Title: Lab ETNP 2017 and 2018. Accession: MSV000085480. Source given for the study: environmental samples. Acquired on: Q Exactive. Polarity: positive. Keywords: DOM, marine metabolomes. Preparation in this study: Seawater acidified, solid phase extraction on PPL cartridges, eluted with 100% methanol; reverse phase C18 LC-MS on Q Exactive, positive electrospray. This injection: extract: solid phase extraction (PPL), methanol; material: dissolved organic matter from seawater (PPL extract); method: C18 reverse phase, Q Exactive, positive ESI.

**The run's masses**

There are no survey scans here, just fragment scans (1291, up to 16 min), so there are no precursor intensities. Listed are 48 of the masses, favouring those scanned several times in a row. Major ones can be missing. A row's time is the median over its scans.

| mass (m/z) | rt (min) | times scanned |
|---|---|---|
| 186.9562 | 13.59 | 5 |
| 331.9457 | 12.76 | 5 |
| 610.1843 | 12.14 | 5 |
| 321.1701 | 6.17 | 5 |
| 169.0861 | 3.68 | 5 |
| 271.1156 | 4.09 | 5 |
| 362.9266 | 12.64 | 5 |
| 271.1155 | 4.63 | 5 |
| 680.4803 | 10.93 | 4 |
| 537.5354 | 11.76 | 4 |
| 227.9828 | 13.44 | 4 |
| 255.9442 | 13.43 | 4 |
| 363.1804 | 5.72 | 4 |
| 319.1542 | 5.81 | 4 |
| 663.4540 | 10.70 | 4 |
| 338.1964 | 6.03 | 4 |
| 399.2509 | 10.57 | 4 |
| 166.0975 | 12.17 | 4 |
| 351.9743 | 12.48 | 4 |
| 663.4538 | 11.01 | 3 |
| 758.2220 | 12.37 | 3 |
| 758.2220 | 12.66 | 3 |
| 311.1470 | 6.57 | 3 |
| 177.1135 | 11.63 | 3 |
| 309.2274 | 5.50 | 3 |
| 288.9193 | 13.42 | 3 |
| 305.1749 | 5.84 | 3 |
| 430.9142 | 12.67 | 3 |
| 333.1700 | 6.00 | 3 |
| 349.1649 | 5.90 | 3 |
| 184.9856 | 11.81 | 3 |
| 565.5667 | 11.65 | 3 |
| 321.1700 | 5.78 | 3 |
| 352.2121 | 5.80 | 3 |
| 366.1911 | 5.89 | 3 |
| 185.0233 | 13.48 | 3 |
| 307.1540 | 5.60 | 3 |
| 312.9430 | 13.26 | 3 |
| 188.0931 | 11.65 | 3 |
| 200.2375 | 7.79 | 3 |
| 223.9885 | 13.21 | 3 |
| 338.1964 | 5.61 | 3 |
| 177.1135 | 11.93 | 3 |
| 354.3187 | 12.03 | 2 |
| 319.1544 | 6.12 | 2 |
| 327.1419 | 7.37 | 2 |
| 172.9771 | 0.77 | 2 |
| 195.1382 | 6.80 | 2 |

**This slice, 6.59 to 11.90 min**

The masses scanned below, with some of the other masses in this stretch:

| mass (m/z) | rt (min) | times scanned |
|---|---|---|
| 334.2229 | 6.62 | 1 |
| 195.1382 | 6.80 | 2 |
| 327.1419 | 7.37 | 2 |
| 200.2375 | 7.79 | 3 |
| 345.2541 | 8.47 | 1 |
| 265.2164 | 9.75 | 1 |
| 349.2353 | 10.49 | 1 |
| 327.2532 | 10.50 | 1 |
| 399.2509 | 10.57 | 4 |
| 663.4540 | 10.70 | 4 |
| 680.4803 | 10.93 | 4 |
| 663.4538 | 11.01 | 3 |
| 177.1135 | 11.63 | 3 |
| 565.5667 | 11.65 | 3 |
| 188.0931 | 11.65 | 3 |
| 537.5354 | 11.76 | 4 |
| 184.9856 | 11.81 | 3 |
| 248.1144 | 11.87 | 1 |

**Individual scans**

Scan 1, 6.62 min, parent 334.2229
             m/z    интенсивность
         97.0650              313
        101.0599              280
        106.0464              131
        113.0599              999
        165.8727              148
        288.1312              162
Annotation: Best ion formula, uncertain: C16H32NO6+. (p = 0.81).
Peak formulas, by exact mass: 97.0650: C6H9O+; 101.0599: C5H9O2+; 113.0599: C6H9O2+

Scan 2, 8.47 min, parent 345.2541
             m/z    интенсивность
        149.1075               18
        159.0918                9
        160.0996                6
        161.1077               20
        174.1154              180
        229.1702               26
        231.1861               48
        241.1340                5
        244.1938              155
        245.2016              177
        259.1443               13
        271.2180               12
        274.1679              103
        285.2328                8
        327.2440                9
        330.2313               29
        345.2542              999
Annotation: Likely formula C21H32N2O2 ([M+H]+, ion C21H33N2O2+). (p = 0.76).
Peak formulas, by exact mass: 149.1075: C9H13N2+; 159.0918: C10H11N2+; 161.1077: C10H13N2+; 174.1154: C11H14N2+•; 229.1702: C15H21N2+; 231.1861: C15H23N2+; 244.1938: C16H24N2+•; 245.2016: C16H25N2+; 259.1443: C15H19N2O2+ (loss of C6H14); 271.2180: C18H27N2+ (loss of C3H6O2); 274.1679: C16H22N2O2+•; 285.2328: C19H29N2+ (loss of C2H4O2); 327.2440: C21H31N2O+ (loss of H2O); 330.2313: C20H30N2O2+•; 345.2542: C21H33N2O2+ precursor

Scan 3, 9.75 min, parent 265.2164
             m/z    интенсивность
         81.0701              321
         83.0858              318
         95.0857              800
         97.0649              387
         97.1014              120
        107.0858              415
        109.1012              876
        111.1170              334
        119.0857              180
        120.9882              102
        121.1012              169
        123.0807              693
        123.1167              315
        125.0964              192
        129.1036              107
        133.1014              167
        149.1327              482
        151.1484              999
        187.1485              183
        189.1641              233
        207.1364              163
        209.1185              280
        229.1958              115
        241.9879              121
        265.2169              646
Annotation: Precursor loses 2 H2O to 229.1958. Candidate ion formulas, none certain: C17H29O2+ 0.85. Under C17H29O2+: fragment formulas: 229.1958 C17H25+, 189.1641 C14H21+, 187.1485 C14H19+, 151.1484 C11H19+, 149.1327 C11H17+, 133.1014 C10H13+, 125.0964 C8H13O+, 123.1167 C9H15+, 123.0807 C8H11O+, 121.1012 C9H13+, 119.0857 C9H11+, 111.1170 C8H15+, 109.1012 C8H13+, 107.0858 C8H11+, 97.1014 C7H13+, 97.0649 C6H9O+, 95.0857 C7H11+, 83.0858 C6H11+, 81.0701 C6H9+. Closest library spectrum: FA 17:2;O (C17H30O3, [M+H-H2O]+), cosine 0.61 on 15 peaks; too weak to name it. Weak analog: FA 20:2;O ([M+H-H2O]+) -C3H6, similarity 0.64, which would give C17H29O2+.

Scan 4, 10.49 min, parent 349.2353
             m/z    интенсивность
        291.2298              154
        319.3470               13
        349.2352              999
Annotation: The ion is C19H34NaO4+. This ion alone may not settle the call. (p = 0.98).
Peak formulas, by exact mass: 291.2298: C17H32NaO2+ (loss of C2H2O2); 349.2352: C19H34NaO4+ precursor

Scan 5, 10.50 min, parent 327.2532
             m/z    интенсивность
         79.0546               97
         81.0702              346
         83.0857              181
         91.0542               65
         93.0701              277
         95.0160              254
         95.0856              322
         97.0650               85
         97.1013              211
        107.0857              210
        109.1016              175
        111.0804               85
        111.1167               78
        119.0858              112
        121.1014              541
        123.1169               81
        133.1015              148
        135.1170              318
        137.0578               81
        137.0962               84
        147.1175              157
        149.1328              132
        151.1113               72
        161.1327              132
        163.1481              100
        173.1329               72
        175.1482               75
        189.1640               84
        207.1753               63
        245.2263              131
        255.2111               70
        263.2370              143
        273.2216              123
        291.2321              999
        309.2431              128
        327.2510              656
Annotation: Tentative: Neodihydroprotolichesterinic acid (C19H34O4, [M+H]+), CC1C(=O)OC(CCCCCCCCCC(C)(C)C)C1C(=O)O, or a close isomer. The spectrum does not separate it from Nephromopsic acid (CCCCCCCCCCCCCC1OC(=O)C(C)C1C(=O)O).
Peak formulas, by exact mass: 79.0546: C6H7+; 81.0702: C6H9+; 83.0857: C6H11+; 91.0542: C7H7+; 93.0701: C7H9+; 95.0856: C7H11+; 97.1013: C7H13+; 107.0857: C8H11+; 109.1016: C8H13+; 111.1167: C8H15+; 119.0858: C9H11+; 121.1014: C9H13+; 123.1169: C9H15+; 133.1015: C10H13+; 135.1170: C10H15+; 137.0962: C9H13O+; 147.1175: C11H15+; 151.1113: C10H15O+; 161.1327: C12H17+; 163.1481: C12H19+; 175.1482: C13H19+; 245.2263: C18H29+; 263.2370: C18H31O+ (loss of CH2O2 + H2O); 273.2216: C19H29O+ (loss of 3 H2O); 291.2321: C19H31O2+ (loss of 2 H2O); 309.2431: C19H33O3+ (loss of H2O); 327.2510: C19H35O4+ precursor

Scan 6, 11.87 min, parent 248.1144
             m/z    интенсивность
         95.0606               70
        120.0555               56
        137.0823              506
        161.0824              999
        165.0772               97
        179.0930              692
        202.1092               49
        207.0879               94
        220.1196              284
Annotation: Best ion formula, uncertain: C11H14N5O2+. (p = 0.61).
Peak formulas, by exact mass: 95.0606: C5H7N2+; 120.0555: C6H6N3+; 137.0823: C6H9N4+; 161.0824: C8H9N4+ (loss of C3H5NO2); 165.0772: C7H9N4O+ (loss of C4H5NO); 179.0930: C8H11N4O+ (loss of C3H3NO); 202.1092: C10H12N5+ (loss of CH2O2); 207.0879: C9H11N4O2+ (loss of C2H3N); 220.1196: C10H14N5O+ (loss of CO)

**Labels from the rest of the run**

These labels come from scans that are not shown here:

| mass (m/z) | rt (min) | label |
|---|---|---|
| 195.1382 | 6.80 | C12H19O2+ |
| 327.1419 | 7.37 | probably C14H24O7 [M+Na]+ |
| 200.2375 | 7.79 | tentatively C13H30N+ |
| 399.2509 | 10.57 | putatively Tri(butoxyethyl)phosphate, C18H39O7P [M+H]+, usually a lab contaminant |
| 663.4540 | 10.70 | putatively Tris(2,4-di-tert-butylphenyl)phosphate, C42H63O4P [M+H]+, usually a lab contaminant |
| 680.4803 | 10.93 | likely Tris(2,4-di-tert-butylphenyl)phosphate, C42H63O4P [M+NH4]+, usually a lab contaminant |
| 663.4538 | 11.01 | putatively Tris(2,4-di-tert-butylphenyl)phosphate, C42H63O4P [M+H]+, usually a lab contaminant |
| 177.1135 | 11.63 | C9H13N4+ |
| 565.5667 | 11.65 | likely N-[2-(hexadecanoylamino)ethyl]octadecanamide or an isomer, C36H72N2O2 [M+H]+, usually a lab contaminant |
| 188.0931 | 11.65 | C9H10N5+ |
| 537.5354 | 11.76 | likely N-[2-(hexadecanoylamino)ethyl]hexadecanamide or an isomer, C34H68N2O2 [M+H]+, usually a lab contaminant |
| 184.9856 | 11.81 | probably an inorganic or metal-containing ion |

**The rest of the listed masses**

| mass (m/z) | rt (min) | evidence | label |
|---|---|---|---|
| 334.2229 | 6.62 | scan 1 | tentatively C16H32NO6+ |
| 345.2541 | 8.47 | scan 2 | probably C21H32N2O2 [M+H]+ |
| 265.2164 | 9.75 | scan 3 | unassigned |
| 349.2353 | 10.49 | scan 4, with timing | probably [M+Na]+ of the molecule that gives 327.2532 (tentatively Neodihydroprotolichesterinic acid or an isomer) |
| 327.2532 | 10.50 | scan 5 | tentatively Neodihydroprotolichesterinic acid or an isomer, C19H34O4 [M+H]+ |
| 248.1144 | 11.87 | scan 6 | tentatively C11H14N5O2+ |

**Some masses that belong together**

- At 10.50 min, 2 masses probably come from one molecule, tentatively Neodihydroprotolichesterinic acid or an isomer (C19H34O4): 327.2532 [M+H]+ and 349.2353 [M+Na]+.